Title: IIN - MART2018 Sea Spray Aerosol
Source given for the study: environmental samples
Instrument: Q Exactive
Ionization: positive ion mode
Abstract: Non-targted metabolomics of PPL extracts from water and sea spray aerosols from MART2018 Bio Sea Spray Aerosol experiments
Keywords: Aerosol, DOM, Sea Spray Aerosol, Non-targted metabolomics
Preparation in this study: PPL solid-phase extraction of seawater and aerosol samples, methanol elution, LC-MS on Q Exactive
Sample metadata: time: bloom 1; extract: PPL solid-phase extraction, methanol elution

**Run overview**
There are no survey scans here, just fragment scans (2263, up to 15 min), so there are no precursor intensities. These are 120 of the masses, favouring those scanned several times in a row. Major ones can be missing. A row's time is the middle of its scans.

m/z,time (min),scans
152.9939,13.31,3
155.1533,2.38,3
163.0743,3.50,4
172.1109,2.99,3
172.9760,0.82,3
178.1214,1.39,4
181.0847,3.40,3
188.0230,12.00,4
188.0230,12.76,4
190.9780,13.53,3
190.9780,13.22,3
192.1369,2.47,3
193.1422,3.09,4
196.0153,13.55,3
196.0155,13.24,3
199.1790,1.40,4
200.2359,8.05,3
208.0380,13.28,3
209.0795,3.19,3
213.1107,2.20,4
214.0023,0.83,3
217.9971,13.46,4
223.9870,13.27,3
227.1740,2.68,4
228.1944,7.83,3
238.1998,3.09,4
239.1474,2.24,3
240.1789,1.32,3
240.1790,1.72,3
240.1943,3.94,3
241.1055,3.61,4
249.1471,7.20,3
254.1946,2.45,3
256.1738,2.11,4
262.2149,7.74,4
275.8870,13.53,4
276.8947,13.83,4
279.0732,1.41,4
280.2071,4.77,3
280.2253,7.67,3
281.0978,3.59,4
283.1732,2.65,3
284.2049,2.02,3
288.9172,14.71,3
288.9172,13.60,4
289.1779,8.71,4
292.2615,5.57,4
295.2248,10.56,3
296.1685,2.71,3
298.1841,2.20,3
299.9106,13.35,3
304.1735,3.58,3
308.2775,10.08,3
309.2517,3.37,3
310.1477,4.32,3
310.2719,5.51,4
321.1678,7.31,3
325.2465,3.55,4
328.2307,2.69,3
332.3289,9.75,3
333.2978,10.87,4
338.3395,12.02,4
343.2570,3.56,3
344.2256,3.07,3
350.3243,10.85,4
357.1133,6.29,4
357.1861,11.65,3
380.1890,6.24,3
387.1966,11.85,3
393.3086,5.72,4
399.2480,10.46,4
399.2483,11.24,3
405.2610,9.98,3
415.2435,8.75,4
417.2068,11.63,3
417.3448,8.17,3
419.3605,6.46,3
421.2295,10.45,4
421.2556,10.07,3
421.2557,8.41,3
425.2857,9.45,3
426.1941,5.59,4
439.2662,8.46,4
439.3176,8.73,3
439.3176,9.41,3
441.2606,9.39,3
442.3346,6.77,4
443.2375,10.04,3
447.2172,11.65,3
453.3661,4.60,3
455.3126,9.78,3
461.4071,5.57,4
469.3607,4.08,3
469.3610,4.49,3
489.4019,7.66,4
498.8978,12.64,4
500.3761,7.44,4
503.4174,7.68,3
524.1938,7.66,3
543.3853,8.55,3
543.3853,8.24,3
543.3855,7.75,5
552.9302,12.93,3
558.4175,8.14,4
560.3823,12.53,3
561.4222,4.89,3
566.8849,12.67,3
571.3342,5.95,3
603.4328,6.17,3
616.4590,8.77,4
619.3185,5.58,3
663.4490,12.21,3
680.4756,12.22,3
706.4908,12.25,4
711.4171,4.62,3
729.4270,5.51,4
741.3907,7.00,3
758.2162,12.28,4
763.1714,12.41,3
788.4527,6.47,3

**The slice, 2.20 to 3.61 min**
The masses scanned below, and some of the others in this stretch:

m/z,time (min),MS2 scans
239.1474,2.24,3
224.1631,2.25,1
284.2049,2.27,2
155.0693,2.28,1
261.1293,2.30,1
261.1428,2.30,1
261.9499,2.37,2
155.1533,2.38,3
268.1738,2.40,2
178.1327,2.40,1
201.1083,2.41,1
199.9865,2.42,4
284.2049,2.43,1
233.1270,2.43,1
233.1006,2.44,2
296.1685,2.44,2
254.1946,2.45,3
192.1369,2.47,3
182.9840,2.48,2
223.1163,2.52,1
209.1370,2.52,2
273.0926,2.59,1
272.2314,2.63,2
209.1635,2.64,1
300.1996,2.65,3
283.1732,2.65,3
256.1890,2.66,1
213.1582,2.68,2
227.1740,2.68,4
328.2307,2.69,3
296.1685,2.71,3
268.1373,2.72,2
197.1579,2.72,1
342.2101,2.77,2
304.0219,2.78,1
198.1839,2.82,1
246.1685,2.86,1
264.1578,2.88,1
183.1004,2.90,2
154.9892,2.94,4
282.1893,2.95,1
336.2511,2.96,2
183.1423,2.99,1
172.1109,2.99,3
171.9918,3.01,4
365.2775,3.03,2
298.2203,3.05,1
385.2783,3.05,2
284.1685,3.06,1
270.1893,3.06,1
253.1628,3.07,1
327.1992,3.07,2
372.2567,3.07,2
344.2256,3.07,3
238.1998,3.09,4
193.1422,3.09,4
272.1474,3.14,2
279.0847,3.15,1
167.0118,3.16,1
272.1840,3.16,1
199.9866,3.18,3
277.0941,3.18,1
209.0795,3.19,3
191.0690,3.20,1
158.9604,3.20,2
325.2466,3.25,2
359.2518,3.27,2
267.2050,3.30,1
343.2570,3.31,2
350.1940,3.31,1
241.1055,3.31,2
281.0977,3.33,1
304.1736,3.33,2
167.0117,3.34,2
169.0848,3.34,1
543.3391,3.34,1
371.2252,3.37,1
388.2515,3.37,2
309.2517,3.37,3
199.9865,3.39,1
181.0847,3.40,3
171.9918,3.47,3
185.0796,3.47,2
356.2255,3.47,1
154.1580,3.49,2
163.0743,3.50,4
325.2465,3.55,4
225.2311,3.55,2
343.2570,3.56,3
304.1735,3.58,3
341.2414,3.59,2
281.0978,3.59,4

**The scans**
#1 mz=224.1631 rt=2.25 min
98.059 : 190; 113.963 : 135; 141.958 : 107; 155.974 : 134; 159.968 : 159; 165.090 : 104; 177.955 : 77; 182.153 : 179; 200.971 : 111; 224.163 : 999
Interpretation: Ion formula C13H22NO2+; adduct and structure open. This scan alone may not settle the call.

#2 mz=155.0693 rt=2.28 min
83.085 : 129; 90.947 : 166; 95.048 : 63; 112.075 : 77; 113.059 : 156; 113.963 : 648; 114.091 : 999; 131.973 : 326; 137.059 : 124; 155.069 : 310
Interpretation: Tentative composition C8H11O3+.

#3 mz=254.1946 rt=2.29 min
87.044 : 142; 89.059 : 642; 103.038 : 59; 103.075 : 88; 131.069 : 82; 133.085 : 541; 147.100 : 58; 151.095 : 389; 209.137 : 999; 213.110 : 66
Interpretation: C11H28NO5+; most likely C11H24O5 as [M+NH4]+. No structure assigned. Confidence 0.73.
Fragment ions:
  209.137 C9H21O5+ (C2H7N lost)
  151.095 C6H15O4+
  133.085 C6H13O3+
  131.069 C6H11O3+
  103.075 C5H11O2+
  103.038 C4H7O3+
  89.059 C4H9O2+
  87.044 C4H7O2+

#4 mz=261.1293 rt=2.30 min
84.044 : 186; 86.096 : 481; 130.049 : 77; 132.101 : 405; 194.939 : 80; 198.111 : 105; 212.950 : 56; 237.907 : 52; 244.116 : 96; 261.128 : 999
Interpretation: Unassigned.

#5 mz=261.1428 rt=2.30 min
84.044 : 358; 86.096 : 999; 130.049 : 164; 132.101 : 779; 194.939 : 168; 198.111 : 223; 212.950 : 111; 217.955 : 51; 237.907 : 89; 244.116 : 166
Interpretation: [M+H]+, C11H20N2O5, C(C)(C)CC(NC(=O)CCC(N)C(=O)O)C(=O)O, gamma-Glutamylleucine [level 2] No standard was run, so an isomer is possible. Belongs to Organic acids and derivatives / Carboxylic acids and derivatives.
Fragment ions:
  244.116 C11H18NO5+ (NH3 lost)
  198.111 C10H16NO3+ (CH5NO2 lost)
  132.101 C6H14NO2+
  130.049 C5H8NO3+
  86.096 C5H12N+
  84.044 C4H6NO+

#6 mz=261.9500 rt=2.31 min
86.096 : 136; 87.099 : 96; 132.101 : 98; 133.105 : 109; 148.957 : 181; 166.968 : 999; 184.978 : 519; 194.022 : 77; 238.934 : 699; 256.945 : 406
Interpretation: Reads as inorganic or metal-containing ion. Confidence 0.80.

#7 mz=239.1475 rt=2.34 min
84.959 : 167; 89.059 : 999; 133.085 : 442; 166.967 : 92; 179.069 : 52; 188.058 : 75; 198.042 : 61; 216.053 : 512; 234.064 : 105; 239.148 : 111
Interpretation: Ion formula C10H23O6+; adduct and structure open. Confidence 1.00. Class: Organooxygen compounds. May be an in-source fragment.
Fragment ions:
  239.148 C10H23O6+ precursor
  133.085 C6H13O3+
  89.059 C4H9O2+

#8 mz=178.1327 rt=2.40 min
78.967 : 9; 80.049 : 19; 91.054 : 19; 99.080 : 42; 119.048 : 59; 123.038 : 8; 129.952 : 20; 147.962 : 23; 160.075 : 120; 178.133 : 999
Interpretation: Tentative composition C10H16N3+. The call may need more than this one scan.

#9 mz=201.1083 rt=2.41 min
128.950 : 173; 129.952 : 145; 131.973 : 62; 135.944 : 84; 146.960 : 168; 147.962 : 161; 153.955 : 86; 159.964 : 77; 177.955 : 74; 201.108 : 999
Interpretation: Unassigned.

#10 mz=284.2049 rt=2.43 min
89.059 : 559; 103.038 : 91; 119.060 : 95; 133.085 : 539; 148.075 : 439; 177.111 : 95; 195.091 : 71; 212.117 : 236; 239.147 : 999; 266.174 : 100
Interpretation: [M+NH4]+ of C12H26O6; best candidate, uncertain: 3,6,9,12,15-Pentaoxaheptadecan-1-ol, CCOCCOCCOCCOCCOCCO. Confidence 0.51. Class: Organooxygen compounds.
Structure candidates for C12H26O6 [M+NH4]+, most likely first:
  3,6,9,12,15-Pentaoxaheptadecan-1-ol, CCOCCOCCOCCOCCOCCO: 51%
  something else: 49%
Fragment ions:
  239.147 C10H23O6+ (C2H7N lost)
  133.085 C6H13O3+
  103.038 C4H7O3+
  89.059 C4H9O2+

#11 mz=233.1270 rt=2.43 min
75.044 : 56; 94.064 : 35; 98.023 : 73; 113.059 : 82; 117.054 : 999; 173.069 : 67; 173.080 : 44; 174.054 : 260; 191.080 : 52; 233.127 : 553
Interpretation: Losses from the precursor: C3H9N to 174.054. Small ions: 173.069 C10H9N2O+, 113.059 C6H9O2+, 98.023 C4H4NO2+, 75.044 C3H7O2+.

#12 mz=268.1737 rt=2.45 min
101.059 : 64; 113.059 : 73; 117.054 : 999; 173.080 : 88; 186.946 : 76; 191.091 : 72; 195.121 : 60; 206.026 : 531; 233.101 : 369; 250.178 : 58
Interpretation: C11H26NO6+; most likely C11H22O6 as [M+NH4]+. No structure assigned. Confidence 0.78.
Fragment ions:
  195.121 C8H19O5+ (C3H7NO lost)
  191.091 C8H15O5+
  173.080 C8H13O4+
  117.054 C5H9O3+
  113.059 C6H9O2+
  101.059 C5H9O2+

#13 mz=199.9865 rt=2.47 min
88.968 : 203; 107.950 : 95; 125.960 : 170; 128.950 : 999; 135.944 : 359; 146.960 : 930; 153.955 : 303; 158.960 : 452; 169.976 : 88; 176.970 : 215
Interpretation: Reads as inorganic or metal-containing ion. Confidence 0.80.

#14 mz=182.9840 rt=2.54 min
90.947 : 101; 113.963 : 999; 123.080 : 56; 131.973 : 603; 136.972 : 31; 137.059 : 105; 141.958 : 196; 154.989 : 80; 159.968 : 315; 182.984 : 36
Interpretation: Reads as inorganic or metal-containing ion. This scan alone may not settle the call. Confidence 0.78.

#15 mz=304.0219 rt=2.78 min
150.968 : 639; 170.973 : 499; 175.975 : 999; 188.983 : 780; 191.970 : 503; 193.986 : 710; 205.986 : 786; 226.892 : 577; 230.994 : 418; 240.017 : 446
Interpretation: Reads as inorganic or metal-containing ion. Confidence 0.80.

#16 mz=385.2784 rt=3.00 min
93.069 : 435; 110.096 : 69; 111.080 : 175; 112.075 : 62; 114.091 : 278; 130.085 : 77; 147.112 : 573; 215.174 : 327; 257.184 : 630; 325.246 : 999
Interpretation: C19H37N4O4+; most likely C19H36N4O4 as [M+H]+. No structure assigned. Confidence 0.83.
Fragment ions:
  325.246 C18H33N2O3+ (CH4N2O lost)
  257.184 C13H25N2O3+
  215.174 C11H23N2O2+
  147.112 C6H15N2O2+
  130.085 C6H12NO2+
  114.091 C6H12NO+
  112.075 C6H10NO+
  111.080 C7H11O+
  110.096 C7H12N+
  93.069 C7H9+

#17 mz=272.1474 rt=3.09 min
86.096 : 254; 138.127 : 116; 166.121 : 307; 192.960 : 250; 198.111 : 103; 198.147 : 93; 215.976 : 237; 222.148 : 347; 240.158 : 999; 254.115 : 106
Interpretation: Candidate ion formulas, none certain: C13H22NO5+ 0.55. Assuming C13H22NO5+: peaks explained: 198.147 C11H20NO2+, 198.111 C10H16NO3+, 166.121 C10H16NO+, 138.127 C9H16N+, 86.096 C5H12N+.

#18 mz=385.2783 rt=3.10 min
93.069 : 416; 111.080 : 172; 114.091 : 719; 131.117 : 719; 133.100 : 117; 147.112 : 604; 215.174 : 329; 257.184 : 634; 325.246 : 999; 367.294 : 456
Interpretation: C19H37N4O4+; most likely C19H36N4O4 as [M+H]+. No structure assigned. Confidence 0.82.
Fragment ions:
  325.246 C18H33N2O3+ (CH4N2O lost)
  257.184 C13H25N2O3+
  215.174 C11H23N2O2+
  147.112 C6H15N2O2+
  133.100 C10H13+
  131.117 C6H15N2O+
  114.091 C6H12NO+
  111.080 C7H11O+
  93.069 C7H9+

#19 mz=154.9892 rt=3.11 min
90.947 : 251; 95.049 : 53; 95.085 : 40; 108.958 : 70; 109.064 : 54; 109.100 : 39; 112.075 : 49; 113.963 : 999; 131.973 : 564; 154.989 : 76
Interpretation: Likely iron adduct ion: FeC4H7N2O+. Confidence 0.92.

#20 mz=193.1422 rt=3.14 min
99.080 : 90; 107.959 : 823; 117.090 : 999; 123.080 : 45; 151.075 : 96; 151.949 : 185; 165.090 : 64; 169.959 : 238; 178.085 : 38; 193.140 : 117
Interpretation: C9H21O4+; most likely C9H20O4 as [M+H]+. No structure assigned.

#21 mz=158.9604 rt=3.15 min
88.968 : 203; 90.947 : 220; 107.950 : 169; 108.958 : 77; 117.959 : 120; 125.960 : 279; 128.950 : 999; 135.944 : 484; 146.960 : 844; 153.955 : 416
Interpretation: Reads as inorganic or metal-containing ion. Confidence 0.80.

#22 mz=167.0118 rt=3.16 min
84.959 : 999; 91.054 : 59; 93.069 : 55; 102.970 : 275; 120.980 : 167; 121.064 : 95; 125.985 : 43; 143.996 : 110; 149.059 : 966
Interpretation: Reads as inorganic or metal-containing ion. This scan alone may not settle the call. Confidence 0.78.

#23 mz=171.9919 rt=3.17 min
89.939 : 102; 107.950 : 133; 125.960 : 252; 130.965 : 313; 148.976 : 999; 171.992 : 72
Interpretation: Reads as inorganic or metal-containing ion. Confidence 0.80.

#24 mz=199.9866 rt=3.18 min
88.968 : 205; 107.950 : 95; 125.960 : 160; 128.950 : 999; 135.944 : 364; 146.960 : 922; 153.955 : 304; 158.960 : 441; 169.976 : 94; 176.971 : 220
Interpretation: Reads as inorganic or metal-containing ion. Confidence 0.80.

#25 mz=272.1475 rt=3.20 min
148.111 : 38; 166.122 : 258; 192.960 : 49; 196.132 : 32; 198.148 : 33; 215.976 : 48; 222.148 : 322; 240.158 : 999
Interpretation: Candidate ion formulas, none certain: C13H22NO5+ 0.65. Small ions: 166.122 C10H16NO+.

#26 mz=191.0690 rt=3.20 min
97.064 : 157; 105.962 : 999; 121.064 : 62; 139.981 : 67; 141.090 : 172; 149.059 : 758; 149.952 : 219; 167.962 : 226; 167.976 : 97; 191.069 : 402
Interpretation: Ion formula C11H11O3+; adduct and structure open. Much of the strong signal is not assigned to this ion.

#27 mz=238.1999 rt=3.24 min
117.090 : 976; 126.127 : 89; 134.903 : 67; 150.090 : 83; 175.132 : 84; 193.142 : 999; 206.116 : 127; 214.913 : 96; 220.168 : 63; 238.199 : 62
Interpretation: Tentative composition C11H28NO4+. Confidence 0.67. Class: Organooxygen compounds.
Structure candidates for C11H24O4 [M+NH4]+, most likely first:
  1-[1-(1-ethoxypropan-2-yloxy)propan-2-yloxy]propan-2-ol, CCOCC(C)OCC(C)OCC(C)O: 12%
  3-[3-(3-ethoxypropoxy)propoxy]propan-1-ol, CCOCCCOCCCOCCCO: 5%
  something else: 83%
Fragment ions:
  238.199 C11H28NO4+ precursor
  193.142 C9H21O4+ (C2H7N lost)
  175.132 C9H19O3+
  117.090 C6H13O2+

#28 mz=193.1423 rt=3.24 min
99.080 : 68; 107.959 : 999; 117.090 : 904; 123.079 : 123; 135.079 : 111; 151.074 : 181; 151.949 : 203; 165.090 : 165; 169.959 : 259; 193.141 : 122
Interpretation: C9H21O4+; most likely C9H20O4 as [M+H]+. No structure assigned.

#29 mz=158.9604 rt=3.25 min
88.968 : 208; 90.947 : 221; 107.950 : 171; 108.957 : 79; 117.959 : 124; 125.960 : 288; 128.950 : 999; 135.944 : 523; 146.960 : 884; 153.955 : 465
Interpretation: Reads as inorganic or metal-containing ion. Confidence 0.80.

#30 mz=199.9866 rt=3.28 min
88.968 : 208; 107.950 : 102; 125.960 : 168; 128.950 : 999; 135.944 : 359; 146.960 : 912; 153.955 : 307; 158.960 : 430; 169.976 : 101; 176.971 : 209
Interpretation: Reads as inorganic or metal-containing ion. Confidence 0.80.

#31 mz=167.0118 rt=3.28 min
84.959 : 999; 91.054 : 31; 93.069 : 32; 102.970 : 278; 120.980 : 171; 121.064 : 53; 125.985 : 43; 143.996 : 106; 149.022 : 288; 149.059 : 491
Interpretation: Reads as inorganic or metal-containing ion. Confidence 0.80.

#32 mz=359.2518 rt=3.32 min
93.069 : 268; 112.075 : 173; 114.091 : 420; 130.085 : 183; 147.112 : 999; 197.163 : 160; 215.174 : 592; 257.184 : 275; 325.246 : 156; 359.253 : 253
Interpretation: Tentative composition C18H35N2O5+. Confidence 0.65.
Fragment ions:
  359.253 C18H35N2O5+ precursor
  257.184 C13H25N2O3+
  215.174 C11H23N2O2+
  197.163 C11H21N2O+
  147.112 C6H15N2O2+
  130.085 C6H12NO2+
  114.091 C6H12NO+
  112.075 C6H10NO+
  93.069 C7H9+

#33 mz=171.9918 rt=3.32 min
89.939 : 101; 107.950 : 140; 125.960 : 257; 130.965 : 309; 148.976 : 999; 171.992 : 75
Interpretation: Reads as inorganic or metal-containing ion. Confidence 0.80.

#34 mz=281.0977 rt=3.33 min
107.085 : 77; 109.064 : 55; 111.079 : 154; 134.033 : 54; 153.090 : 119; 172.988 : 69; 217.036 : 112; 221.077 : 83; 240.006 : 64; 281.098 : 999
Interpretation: Losses from the precursor: C2H4O2 to 221.077. Small ions: 153.090 C9H13O2+, 111.079 C7H11O+, 109.064 C7H9O+, 107.085 C8H11+.

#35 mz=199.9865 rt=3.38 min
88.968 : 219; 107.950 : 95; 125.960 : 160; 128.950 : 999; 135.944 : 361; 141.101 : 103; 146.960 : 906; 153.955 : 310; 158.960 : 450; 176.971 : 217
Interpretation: Reads as inorganic or metal-containing ion. Confidence 0.80.

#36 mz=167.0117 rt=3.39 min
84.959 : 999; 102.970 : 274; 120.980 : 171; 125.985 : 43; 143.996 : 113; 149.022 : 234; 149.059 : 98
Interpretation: Reads as inorganic or metal-containing ion. Confidence 0.80.

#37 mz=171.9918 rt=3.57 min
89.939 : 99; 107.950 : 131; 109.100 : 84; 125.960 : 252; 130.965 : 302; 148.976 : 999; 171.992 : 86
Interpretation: Reads as inorganic or metal-containing ion. Confidence 0.80.

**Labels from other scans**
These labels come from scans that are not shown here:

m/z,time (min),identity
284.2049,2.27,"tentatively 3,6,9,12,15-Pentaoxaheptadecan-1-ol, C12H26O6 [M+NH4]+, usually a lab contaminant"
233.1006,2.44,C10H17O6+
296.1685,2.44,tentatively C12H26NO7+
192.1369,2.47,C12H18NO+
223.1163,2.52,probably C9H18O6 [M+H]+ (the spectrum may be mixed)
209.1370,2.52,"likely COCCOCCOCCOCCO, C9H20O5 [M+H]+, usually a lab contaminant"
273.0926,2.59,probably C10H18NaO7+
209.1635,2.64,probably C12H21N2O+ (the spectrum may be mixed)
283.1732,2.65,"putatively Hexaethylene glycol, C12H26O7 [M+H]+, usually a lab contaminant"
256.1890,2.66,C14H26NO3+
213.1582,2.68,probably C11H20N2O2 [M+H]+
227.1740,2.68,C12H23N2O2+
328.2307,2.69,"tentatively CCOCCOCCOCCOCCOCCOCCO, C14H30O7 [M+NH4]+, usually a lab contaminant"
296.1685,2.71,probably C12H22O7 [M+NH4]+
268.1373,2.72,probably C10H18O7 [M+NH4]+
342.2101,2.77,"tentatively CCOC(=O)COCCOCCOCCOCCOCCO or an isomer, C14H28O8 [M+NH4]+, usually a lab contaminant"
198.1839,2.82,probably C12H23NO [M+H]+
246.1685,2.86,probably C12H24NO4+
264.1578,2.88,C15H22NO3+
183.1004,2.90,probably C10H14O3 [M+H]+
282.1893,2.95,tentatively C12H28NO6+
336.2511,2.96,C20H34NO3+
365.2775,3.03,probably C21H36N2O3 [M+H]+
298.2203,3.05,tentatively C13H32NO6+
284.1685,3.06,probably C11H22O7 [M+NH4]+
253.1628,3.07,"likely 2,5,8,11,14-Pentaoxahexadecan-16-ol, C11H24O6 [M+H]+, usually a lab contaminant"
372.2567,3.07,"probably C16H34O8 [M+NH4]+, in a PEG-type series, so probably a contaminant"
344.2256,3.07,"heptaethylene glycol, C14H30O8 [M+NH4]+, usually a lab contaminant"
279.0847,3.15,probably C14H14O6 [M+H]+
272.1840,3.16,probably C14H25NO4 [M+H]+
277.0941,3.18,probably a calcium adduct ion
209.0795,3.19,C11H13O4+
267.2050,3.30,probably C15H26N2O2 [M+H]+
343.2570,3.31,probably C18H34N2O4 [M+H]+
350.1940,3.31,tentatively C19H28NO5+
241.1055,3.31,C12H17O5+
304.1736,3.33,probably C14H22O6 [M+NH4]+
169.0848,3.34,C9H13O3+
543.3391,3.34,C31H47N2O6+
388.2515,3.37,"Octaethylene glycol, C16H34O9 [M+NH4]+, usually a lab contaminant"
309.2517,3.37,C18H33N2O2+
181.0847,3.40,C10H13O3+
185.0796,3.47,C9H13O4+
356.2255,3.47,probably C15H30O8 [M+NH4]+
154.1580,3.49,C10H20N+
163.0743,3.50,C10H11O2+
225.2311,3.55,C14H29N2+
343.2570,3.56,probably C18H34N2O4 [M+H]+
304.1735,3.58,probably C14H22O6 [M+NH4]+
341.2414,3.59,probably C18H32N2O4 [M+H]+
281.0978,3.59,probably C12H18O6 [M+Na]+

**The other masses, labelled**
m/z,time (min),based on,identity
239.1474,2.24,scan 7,"C10H23O6+, in a PEG-type series, so probably a contaminant"
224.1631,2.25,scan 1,probably C13H22NO2+
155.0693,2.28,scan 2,tentatively C8H11O3+
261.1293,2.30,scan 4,unlabelled
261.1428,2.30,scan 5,"putatively gamma-Glutamylleucine or an isomer, C11H20N2O5 [M+H]+"
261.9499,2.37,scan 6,probably an inorganic or metal-containing ion
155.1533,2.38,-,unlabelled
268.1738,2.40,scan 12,probably C11H22O6 [M+NH4]+
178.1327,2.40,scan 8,tentatively C10H16N3+
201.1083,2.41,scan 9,unlabelled
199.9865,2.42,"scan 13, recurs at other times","probably an inorganic or metal-containing ion (perhaps background, or a peak's tail)"
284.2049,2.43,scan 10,"tentatively 3,6,9,12,15-Pentaoxaheptadecan-1-ol, C12H26O6 [M+NH4]+, usually a lab contaminant"
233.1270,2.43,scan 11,unlabelled
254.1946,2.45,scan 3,probably C11H24O5 [M+NH4]+
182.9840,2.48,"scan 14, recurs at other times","probably an inorganic or metal-containing ion (perhaps background, or a peak's tail)"
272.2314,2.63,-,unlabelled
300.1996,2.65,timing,"probably [M+NH4]+ of the molecule that gives 283.1732 (putatively Hexaethylene glycol), usually a lab contaminant"
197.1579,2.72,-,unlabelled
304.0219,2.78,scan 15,probably an inorganic or metal-containing ion
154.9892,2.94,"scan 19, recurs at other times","probably an iron adduct ion (perhaps background, or a peak's tail)"
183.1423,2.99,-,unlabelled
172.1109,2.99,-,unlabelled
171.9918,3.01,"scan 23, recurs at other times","probably an inorganic or metal-containing ion (perhaps background, or a peak's tail)"
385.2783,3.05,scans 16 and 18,probably C19H36N4O4 [M+H]+
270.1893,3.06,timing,"probably [M+NH4]+ of the molecule that gives 253.1628 (likely 2,5,8,11,14-Pentaoxahexadecan-16-ol), usually a lab contaminant"
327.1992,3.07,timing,"probably [M+H]+ of the molecule that gives 344.2256 (heptaethylene glycol), usually a lab contaminant"
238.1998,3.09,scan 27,tentatively C11H28NO4+
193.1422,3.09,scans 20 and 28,probably C9H20O4 [M+H]+
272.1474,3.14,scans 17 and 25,unlabelled
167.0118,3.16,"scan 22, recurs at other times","probably an inorganic or metal-containing ion (perhaps background, or a peak's tail)"
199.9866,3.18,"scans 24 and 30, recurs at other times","probably an inorganic or metal-containing ion (perhaps background, or a peak's tail)"
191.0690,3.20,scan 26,probably C11H11O3+ (the spectrum may be mixed)
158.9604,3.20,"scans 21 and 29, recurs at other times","probably an inorganic or metal-containing ion (perhaps background, or a peak's tail)"
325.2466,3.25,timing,probably [M+H-H2O]+ of the molecule that gives 343.2570 (C18H34N2O4)
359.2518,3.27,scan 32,tentatively C18H35N2O5+
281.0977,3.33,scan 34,unlabelled
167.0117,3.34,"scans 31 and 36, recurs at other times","probably an inorganic or metal-containing ion (perhaps background, or a peak's tail)"
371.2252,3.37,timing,"probably [M+H]+ of the molecule that gives 388.2515 (Octaethylene glycol), usually a lab contaminant"
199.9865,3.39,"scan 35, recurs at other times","probably an inorganic or metal-containing ion (perhaps background, or a peak's tail)"
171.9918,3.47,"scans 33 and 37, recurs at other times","probably an inorganic or metal-containing ion (perhaps background, or a peak's tail)"
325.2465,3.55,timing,probably [M+H-H2O]+ of the molecule that gives 343.2570 (C18H34N2O4)

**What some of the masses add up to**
- At 2.65 min, 2 masses probably come from one molecule, putatively Hexaethylene glycol (C12H26O7), usually a lab contaminant: 283.1732 [M+H]+ and 300.1996 [M+NH4]+.
- At 3.07 min, 2 masses probably come from one molecule, likely 2,5,8,11,14-Pentaoxahexadecan-16-ol (C11H24O6), usually a lab contaminant: 253.1628 [M+H]+ and 270.1893 [M+NH4]+.
- At 3.07 min, 2 masses probably come from one molecule, heptaethylene glycol (C14H30O8), usually a lab contaminant: 344.2256 [M+NH4]+ and 327.1992 [M+H]+.
- At 3.31 min, 2 masses probably come from one molecule, C18H34N2O4: 343.2570 [M+H]+ and 325.2466 [M+H-H2O]+.
- At 3.37 min, 2 masses probably come from one molecule, Octaethylene glycol (C16H34O9), usually a lab contaminant: 388.2515 [M+NH4]+ and 371.2252 [M+H]+.
- At 3.56 min, 2 masses probably come from one molecule, C18H34N2O4: 343.2570 [M+H]+ and 325.2465 [M+H-H2O]+.